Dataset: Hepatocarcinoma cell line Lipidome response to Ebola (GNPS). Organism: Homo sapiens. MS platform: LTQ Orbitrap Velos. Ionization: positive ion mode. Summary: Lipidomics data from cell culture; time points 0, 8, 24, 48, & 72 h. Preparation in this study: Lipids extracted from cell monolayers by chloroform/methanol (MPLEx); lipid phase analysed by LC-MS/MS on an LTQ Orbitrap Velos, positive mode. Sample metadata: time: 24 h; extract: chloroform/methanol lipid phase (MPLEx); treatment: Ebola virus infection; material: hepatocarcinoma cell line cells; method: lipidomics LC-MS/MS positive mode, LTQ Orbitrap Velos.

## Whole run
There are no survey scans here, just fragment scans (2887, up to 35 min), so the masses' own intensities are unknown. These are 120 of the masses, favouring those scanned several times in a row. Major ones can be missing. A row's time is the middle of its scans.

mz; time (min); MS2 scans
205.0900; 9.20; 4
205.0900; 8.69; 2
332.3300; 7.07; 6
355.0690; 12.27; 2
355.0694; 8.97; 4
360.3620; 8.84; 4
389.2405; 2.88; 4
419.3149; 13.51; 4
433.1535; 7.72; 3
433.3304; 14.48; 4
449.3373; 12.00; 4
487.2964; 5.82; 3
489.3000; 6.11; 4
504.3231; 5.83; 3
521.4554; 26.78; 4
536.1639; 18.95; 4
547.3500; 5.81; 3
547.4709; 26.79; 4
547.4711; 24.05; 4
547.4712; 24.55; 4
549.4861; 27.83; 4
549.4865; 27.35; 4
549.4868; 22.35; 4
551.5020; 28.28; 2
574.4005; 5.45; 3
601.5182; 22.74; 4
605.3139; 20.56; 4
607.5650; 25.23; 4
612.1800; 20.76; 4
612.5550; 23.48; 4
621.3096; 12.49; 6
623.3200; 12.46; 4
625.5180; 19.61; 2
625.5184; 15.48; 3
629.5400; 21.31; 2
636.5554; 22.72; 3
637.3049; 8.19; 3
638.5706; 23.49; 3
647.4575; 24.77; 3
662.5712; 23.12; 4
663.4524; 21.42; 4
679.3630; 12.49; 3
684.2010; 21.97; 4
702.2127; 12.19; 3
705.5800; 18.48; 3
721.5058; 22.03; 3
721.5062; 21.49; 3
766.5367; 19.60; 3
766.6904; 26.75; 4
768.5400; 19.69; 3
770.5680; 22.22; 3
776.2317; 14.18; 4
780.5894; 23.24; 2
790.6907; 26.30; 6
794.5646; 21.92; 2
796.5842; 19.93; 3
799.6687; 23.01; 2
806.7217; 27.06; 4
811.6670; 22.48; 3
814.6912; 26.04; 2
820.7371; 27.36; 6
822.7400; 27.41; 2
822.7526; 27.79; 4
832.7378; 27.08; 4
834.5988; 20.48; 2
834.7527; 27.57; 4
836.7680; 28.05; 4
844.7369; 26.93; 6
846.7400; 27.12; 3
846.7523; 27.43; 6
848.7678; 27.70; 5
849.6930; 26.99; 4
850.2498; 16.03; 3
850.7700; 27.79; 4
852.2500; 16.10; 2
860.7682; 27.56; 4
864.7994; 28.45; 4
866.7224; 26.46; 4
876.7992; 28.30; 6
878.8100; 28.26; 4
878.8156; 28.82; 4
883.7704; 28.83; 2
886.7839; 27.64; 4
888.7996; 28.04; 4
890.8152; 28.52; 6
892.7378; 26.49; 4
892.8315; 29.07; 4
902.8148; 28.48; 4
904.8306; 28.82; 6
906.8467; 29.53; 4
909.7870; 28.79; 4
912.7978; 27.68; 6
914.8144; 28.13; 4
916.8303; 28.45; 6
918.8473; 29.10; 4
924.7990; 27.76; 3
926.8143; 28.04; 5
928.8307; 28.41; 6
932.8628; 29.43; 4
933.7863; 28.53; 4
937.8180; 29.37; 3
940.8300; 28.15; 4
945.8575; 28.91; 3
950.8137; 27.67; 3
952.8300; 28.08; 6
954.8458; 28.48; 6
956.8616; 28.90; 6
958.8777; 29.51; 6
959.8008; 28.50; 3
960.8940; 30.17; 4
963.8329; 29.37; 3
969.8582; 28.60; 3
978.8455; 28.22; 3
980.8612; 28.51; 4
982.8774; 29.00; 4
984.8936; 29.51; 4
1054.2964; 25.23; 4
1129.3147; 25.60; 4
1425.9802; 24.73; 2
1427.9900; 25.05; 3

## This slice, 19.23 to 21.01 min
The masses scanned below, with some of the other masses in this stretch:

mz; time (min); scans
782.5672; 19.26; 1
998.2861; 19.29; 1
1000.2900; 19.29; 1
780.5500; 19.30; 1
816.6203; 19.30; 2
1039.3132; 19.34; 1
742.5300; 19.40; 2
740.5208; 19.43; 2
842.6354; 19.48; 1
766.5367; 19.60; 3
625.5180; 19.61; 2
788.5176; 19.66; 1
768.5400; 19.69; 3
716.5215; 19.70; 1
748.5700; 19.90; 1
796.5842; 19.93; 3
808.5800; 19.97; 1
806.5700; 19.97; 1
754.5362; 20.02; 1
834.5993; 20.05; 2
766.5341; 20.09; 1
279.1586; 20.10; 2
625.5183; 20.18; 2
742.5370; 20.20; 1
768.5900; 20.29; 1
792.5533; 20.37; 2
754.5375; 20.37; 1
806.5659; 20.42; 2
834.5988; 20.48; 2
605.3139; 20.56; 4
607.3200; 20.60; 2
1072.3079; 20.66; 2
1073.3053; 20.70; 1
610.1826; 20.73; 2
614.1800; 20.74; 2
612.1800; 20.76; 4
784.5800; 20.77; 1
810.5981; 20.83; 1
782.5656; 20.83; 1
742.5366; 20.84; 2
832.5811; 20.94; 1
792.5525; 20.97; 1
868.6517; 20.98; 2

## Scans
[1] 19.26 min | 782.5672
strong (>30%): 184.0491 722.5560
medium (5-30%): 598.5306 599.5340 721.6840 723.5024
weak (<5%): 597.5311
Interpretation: Best ion formula, uncertain: C44H81NO8P+. This scan alone may not settle the call.

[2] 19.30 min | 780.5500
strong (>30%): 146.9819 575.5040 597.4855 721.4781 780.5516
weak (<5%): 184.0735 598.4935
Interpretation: Likely formula C42H80NO8P ([M+Na]+, ion C42H80NNaO8P+). Estimated probability 0.83. Class: Glycerophospholipids.
Fragment ions:
- 146.9819: C2H5NaO4P+
- 575.5040: C37H67O4+
- 721.4781: C39H71NaO8P+ loss of C3H9N
- 780.5516: C42H80NNaO8P+ (precursor)

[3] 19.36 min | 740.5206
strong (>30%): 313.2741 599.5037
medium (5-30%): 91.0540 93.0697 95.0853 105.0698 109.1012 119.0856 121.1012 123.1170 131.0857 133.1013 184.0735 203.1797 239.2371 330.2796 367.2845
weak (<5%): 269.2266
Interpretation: Ion formula C41H75NO8P+; adduct and structure open. Estimated probability 1.00. Class: Glycerophospholipids.
Fragment ions:
- 91.0540: C7H7+
- 93.0697: C7H9+
- 95.0853: C7H11+
- 105.0698: C8H9+
- 109.1012: C8H13+
- 119.0856: C9H11+
- 121.1012: C9H13+
- 123.1170: C9H15+
- 131.0857: C10H11+
- 133.1013: C10H13+
- 184.0735: C5H15NO4P+
- 203.1797: C15H23+
- 239.2371: C16H31O+
- 269.2266: C20H29+
- 313.2741: C19H37O3+
- 330.2796: C22H36NO+
- 367.2845: C22H39O4+
- 599.5037: C39H67O4+ loss of C2H8NO4P

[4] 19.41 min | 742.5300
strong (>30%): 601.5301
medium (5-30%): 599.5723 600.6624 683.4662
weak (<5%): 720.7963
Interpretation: Best ion formula, uncertain: C41H75NO8P+. What was isolated is the M+2 isotope of that ion.

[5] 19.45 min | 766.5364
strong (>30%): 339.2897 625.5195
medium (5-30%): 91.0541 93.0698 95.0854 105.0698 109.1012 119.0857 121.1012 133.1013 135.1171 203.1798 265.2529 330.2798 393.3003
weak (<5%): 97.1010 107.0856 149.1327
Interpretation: [M+H]+ of PE 38:5, C43H76NO8P (rule-based lipid annotation). Sum composition; the individual chains are not resolved.
Fragment ions:
- 91.0541: C7H7+
- 93.0698: C7H9+
- 95.0854: C7H11+
- 97.1010: C7H13+
- 105.0698: C8H9+
- 107.0856: C8H11+
- 109.1012: C8H13+
- 119.0857: C9H11+
- 121.1012: C9H13+
- 133.1013: C10H13+
- 135.1171: C10H15+
- 149.1327: C11H17+
- 203.1798: C15H23+
- 265.2529: C18H33O+
- 330.2798: C22H36NO+
- 339.2897: C21H39O3+
- 393.3003: C24H41O4+
- 625.5195: C41H69O4+ loss of C2H8NO4P

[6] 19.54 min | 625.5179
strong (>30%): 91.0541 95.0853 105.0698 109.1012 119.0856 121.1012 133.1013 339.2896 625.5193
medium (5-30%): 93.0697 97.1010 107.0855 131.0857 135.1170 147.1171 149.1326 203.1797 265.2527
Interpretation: Ion formula C41H69O4+; adduct and structure open. Estimated probability 0.98. Class: Glycerolipids.
Fragment ions:
- 91.0541: C7H7+
- 93.0697: C7H9+
- 95.0853: C7H11+
- 97.1010: C7H13+
- 105.0698: C8H9+
- 107.0855: C8H11+
- 109.1012: C8H13+
- 119.0856: C9H11+
- 121.1012: C9H13+
- 131.0857: C10H11+
- 133.1013: C10H13+
- 135.1170: C10H15+
- 147.1171: C11H15+
- 149.1326: C11H17+
- 203.1797: C15H23+
- 265.2527: C18H33O+
- 339.2896: C21H39O3+
- 625.5193: C41H69O4+ (precursor)

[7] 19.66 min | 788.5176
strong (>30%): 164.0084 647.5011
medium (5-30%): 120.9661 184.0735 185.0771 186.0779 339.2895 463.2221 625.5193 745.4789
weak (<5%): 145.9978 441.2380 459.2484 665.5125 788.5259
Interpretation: This mass peaks at the same time as that of scan 5, and together they fit one molecule, C43H76NO8P, as [M+H]+ there and [M+Na]+ here. The ion is then C43H76NNaO8P+.
Fragment ions:
- 164.0084: C2H8NNaO4P+
- 339.2895: C21H39O3+
- 463.2221: C23H37NaO6P+
- 647.5011: C41H68NaO4+ loss of C2H8NO4P
- 745.4789: C41H71NaO8P+ loss of C2H5N
- 788.5259: C43H76NNaO8P+ (precursor)

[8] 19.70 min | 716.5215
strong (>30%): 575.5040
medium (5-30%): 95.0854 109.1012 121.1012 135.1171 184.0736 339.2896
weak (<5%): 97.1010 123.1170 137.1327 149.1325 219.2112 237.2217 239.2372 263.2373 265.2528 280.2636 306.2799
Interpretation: Ion formula C39H75NO8P+; adduct and structure open. Estimated probability 1.00. Class: Glycerophospholipids.
Fragment ions:
- 95.0854: C7H11+
- 109.1012: C8H13+
- 121.1012: C9H13+
- 135.1171: C10H15+
- 184.0736: C5H15NO4P+
- 265.2528: C18H33O+
- 339.2896: C21H39O3+
- 575.5040: C37H67O4+ loss of C2H8NO4P

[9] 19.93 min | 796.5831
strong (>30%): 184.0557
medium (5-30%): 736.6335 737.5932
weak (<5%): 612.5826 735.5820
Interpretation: Best ion formula, uncertain: C45H83NO8P+. Much of the strong signal is not assigned to this ion.

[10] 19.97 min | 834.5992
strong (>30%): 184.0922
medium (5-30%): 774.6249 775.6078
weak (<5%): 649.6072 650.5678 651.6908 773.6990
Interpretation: Best ion formula, uncertain: C48H85NO8P+. Much of the strong signal is not assigned to this ion.

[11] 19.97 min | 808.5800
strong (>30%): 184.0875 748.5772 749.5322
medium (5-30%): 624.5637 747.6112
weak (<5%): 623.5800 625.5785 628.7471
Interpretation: Best ion formula, uncertain: C46H83NO8P+. This scan alone may not settle the call. Estimated probability 0.80.
Fragment ions:
- 184.0875: C13H12O+•
- 625.5785: C39H77O5+ loss of C7H6NO3P
- 748.5772: C45H81O6P+•

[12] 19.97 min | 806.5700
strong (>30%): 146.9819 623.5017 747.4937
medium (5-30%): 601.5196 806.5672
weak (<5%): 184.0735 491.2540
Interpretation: Likely the lipid PC 36:3 (C44H82NO8P, [M+Na]+). Estimated probability 0.83.
Fragment ions:
- 146.9819: C2H5NaO4P+
- 601.5196: C39H69O4+
- 747.4937: C41H73NaO8P+ loss of C3H9N
- 806.5672: C44H82NNaO8P+ (precursor)

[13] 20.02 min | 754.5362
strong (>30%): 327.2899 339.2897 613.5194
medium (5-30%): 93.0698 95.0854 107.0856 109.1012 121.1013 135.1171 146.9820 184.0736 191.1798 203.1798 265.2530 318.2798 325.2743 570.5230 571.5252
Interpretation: Ion formula C42H77NO8P+; adduct and structure open. Estimated probability 0.99. Class: Glycerophospholipids.
Fragment ions:
- 93.0698: C7H9+
- 95.0854: C7H11+
- 107.0856: C8H11+
- 109.1012: C8H13+
- 121.1013: C9H13+
- 135.1171: C10H15+
- 184.0736: C5H15NO4P+
- 191.1798: C14H23+
- 203.1798: C15H23+
- 265.2530: C18H33O+
- 318.2798: C21H36NO+
- 325.2743: C20H37O3+
- 327.2899: C20H39O3+
- 339.2897: C21H39O3+
- 570.5230: C38H68NO2+ loss of C4H9O6P
- 613.5194: C40H69O4+ loss of C2H8NO4P

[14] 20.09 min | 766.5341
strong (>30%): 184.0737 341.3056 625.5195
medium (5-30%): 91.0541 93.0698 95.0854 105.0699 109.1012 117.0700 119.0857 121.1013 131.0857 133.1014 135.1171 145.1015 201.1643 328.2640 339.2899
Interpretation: Ion formula C43H77NO8P+; adduct and structure open. Estimated probability 1.00. Class: Glycerophospholipids.
Fragment ions:
- 91.0541: C7H7+
- 93.0698: C7H9+
- 95.0854: C7H11+
- 105.0699: C8H9+
- 109.1012: C8H13+
- 117.0700: C9H9+
- 119.0857: C9H11+
- 121.1013: C9H13+
- 131.0857: C10H11+
- 133.1014: C10H13+
- 135.1171: C10H15+
- 145.1015: C11H13+
- 184.0737: C5H15NO4P+
- 201.1643: C15H21+
- 328.2640: C22H34NO+
- 339.2899: C21H39O3+
- 341.3056: C21H41O3+
- 625.5195: C41H69O4+ loss of C2H8NO4P

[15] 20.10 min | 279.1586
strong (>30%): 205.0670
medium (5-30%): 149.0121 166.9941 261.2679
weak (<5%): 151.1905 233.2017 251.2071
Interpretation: Ion formula C16H23O4+; adduct and structure open. This scan alone may not settle the call. Much of the strong signal is not assigned to this ion.

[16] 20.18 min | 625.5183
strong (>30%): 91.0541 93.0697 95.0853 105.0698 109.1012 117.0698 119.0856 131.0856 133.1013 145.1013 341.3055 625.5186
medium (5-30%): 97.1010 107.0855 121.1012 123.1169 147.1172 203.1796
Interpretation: Likely formula C41H70O5 ([M+H-H2O]+, ion C41H69O4+). Estimated probability 0.97. Class: Glycerolipids.
Fragment ions:
- 91.0541: C7H7+
- 93.0697: C7H9+
- 95.0853: C7H11+
- 97.1010: C7H13+
- 105.0698: C8H9+
- 107.0855: C8H11+
- 109.1012: C8H13+
- 117.0698: C9H9+
- 119.0856: C9H11+
- 121.1012: C9H13+
- 123.1169: C9H15+
- 131.0856: C10H11+
- 133.1013: C10H13+
- 145.1013: C11H13+
- 147.1172: C11H15+
- 203.1796: C15H23+
- 341.3055: C21H41O3+
- 625.5186: C41H69O4+ (precursor)

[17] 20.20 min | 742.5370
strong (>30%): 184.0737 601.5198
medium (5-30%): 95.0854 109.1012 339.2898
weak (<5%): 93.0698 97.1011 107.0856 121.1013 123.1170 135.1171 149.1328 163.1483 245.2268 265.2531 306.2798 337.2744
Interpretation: Ion formula C41H77NO8P+; adduct and structure open. Estimated probability 1.00. Class: Glycerophospholipids.
Fragment ions:
- 95.0854: C7H11+
- 109.1012: C8H13+
- 121.1013: C9H13+
- 184.0737: C5H15NO4P+
- 265.2531: C18H33O+
- 339.2898: C21H39O3+
- 601.5198: C39H69O4+ loss of C2H8NO4P

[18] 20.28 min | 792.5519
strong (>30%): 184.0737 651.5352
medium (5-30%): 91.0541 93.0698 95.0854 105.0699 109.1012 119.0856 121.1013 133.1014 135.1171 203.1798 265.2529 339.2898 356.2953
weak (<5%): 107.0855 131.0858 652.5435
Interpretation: Ion formula C45H79NO8P+; adduct and structure open. Estimated probability 1.00. Class: Glycerophospholipids.
Fragment ions:
- 91.0541: C7H7+
- 93.0698: C7H9+
- 95.0854: C7H11+
- 105.0699: C8H9+
- 107.0855: C8H11+
- 109.1012: C8H13+
- 119.0856: C9H11+
- 121.1013: C9H13+
- 131.0858: C10H11+
- 133.1014: C10H13+
- 135.1171: C10H15+
- 184.0737: C5H15NO4P+
- 203.1798: C15H23+
- 265.2529: C18H33O+
- 339.2898: C21H39O3+
- 356.2953: C24H38NO+
- 651.5352: C43H71O4+ loss of C2H8NO4P
- 652.5435: C39H75NO4P+ loss of C6H4O4

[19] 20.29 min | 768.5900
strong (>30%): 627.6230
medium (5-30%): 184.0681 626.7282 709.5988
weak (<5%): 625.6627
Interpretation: Best ion formula, uncertain: C44H83NO7P+.

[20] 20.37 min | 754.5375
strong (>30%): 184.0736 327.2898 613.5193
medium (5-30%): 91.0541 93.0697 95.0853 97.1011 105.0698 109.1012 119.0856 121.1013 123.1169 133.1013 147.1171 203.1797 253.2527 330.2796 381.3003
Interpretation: Ion formula C42H77NO8P+; adduct and structure open. Estimated probability 1.00. Class: Glycerophospholipids.
Fragment ions:
- 91.0541: C7H7+
- 93.0697: C7H9+
- 95.0853: C7H11+
- 97.1011: C7H13+
- 105.0698: C8H9+
- 109.1012: C8H13+
- 119.0856: C9H11+
- 121.1013: C9H13+
- 123.1169: C9H15+
- 133.1013: C10H13+
- 147.1171: C11H15+
- 184.0736: C5H15NO4P+
- 203.1797: C15H23+
- 253.2527: C17H33O+
- 327.2898: C20H39O3+
- 330.2796: C22H36NO+
- 381.3003: C23H41O4+
- 613.5193: C40H69O4+ loss of C2H8NO4P

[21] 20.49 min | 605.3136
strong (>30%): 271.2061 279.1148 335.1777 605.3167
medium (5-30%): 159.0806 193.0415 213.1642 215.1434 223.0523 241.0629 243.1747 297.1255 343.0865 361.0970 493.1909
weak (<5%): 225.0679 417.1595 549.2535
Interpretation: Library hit: Bis (2,4-di-tert-butylphenyl) pentaerythritol diphosphite; C33H50O6P2; [M+H]+; CC(C)(C)c1ccc(OP2OCC3(CO2)COP(Oc2ccc(C(C)(C)C)cc2C(C)(C)C)OC3)c(C(C)(C)C)c1.
Fragment ions:
- 159.0806: C11H11O+
- 213.1642: C16H21+
- 215.1434: C15H19O+
- 223.0523: C11H12O3P+
- 243.1747: C17H23O+
- 271.2061: C19H27O+
- 279.1148: C15H20O3P+
- 335.1777: C19H28O3P+
- 605.3167: C33H51O6P2+ (precursor)

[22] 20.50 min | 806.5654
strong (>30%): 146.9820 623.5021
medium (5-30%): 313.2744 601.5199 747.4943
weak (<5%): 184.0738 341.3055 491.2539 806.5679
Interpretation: Best ion formula, uncertain: C44H82NNaO8P+. Estimated probability 0.72. Class: Glycerophospholipids. This scan alone may not settle the call.
Fragment ions:
- 146.9820: C2H5NaO4P+
- 313.2744: C19H37O3+
- 601.5199: C39H69O4+
- 747.4943: C41H73NaO8P+ loss of C3H9N
- 806.5679: C44H82NNaO8P+ (precursor)

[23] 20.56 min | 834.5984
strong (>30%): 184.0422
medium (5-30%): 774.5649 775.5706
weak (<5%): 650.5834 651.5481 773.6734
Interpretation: Ion formula C48H85NO8P+; adduct and structure open. This scan alone may not settle the call.

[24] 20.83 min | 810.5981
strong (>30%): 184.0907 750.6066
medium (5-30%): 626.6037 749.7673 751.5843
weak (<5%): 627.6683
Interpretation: Best ion formula, uncertain: C46H85NO8P+. Much of the strong signal is not assigned to this ion.

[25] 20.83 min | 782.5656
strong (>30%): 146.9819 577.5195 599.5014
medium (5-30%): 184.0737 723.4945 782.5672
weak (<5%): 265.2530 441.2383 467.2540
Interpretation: Lipid PC 34:1 (C42H82NO8P, [M+Na]+); chains and positions are not fixed. Estimated probability 0.97.
Fragment ions:
- 146.9819: C2H5NaO4P+
- 467.2540: C23H41NaO6P+
- 577.5195: C37H69O4+
- 723.4945: C39H73NaO8P+ loss of C3H9N
- 782.5672: C42H82NNaO8P+ (precursor)

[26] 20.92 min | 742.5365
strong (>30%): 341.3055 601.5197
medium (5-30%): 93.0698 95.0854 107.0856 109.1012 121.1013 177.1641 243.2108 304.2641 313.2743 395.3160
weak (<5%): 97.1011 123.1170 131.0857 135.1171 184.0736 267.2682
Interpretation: Fragments are those of a phosphatidylethanolamine. Mass fits PE 36:3, C41H76NO8P, as [M+H]+.
Fragment ions:
- 93.0698: C7H9+
- 95.0854: C7H11+
- 107.0856: C8H11+
- 109.1012: C8H13+
- 121.1013: C9H13+
- 177.1641: C13H21+
- 243.2108: C18H27+
- 267.2682: C18H35O+
- 304.2641: C20H34NO+
- 313.2743: C19H37O3+
- 341.3055: C21H41O3+
- 395.3160: C24H43O4+
- 601.5197: C39H69O4+ loss of C2H8NO4P

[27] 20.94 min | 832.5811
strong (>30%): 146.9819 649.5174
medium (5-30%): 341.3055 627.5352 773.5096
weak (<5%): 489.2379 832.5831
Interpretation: Tentatively the lipid PC 38:4 (C46H84NO8P, [M+Na]+). Estimated probability 0.50.
Fragment ions:
- 146.9819: C2H5NaO4P+
- 341.3055: C21H41O3+
- 489.2379: C25H39NaO6P+
- 627.5352: C41H71O4+
- 773.5096: C43H75NaO8P+ loss of C3H9N
- 832.5831: C46H84NNaO8P+ (precursor)

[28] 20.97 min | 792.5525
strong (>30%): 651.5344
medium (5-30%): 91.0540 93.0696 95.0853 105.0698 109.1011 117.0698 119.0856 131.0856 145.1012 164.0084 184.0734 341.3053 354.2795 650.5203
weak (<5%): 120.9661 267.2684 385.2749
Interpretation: Ion formula C45H79NO8P+; adduct and structure open. Estimated probability 0.99. Class: Glycerophospholipids.
Fragment ions:
- 91.0540: C7H7+
- 93.0696: C7H9+
- 95.0853: C7H11+
- 105.0698: C8H9+
- 109.1011: C8H13+
- 117.0698: C9H9+
- 119.0856: C9H11+
- 131.0856: C10H11+
- 145.1012: C11H13+
- 184.0734: C5H15NO4P+
- 267.2684: C18H35O+
- 341.3053: C21H41O3+
- 354.2795: C24H36NO+
- 385.2749: C25H37O3+
- 651.5344: C43H71O4+ loss of C2H8NO4P

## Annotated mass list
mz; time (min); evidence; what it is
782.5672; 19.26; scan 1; tentatively C44H81NO8P+
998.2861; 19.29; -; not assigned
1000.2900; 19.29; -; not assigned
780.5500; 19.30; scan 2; probably C42H80NO8P [M+Na]+
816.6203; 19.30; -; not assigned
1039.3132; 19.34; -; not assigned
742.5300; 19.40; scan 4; perhaps an isotope peak of C41H75NO8P+
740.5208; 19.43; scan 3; C41H75NO8P+
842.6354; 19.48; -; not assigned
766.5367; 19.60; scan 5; PE 38:5, C43H76NO8P [M+H]+
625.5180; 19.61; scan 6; C41H69O4+
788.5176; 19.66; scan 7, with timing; probably [M+Na]+ of the molecule that gives 766.5367 (PE 38:5)
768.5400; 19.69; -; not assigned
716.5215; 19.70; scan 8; C39H75NO8P+
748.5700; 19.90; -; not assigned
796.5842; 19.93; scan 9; tentatively C45H83NO8P+ (the spectrum may be mixed)
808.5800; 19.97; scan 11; tentatively C46H83NO8P+
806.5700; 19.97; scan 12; likely PC 36:3, C44H82NO8P [M+Na]+
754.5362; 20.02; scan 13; C42H77NO8P+
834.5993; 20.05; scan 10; tentatively C48H85NO8P+ (the spectrum may be mixed)
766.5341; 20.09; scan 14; C43H77NO8P+
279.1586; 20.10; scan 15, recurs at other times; probably C16H23O4+ (the spectrum may be mixed) (perhaps background, or a peak's tail)
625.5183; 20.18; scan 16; probably C41H70O5 [M+H-H2O]+
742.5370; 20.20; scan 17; C41H77NO8P+
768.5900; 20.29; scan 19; tentatively C44H83NO7P+
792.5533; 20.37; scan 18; C45H79NO8P+
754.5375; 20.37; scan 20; C42H77NO8P+
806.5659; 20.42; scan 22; tentatively C44H82NNaO8P+
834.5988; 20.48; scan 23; probably C48H85NO8P+
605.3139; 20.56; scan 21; putatively Bis (2,4-di-tert-butylphenyl) pentaerythritol diphosphite, C33H50O6P2 [M+H]+, usually a lab contaminant
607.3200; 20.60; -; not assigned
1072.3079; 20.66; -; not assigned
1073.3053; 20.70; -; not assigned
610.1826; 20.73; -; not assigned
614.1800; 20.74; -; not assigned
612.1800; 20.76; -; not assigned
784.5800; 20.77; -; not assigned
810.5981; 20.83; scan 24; tentatively C46H85NO8P+ (the spectrum may be mixed)
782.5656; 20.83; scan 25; PC 34:1, C42H82NO8P [M+Na]+
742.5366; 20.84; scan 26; PE 36:3, C41H76NO8P [M+H]+
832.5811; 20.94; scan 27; tentatively PC 38:4, C46H84NO8P [M+Na]+
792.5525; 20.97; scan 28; C45H79NO8P+
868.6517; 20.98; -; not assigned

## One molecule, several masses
- At 19.60 min, 2 masses probably come from one molecule, PE 38:5 (C43H76NO8P): 766.5367 [M+H]+ and 788.5176 [M+Na]+.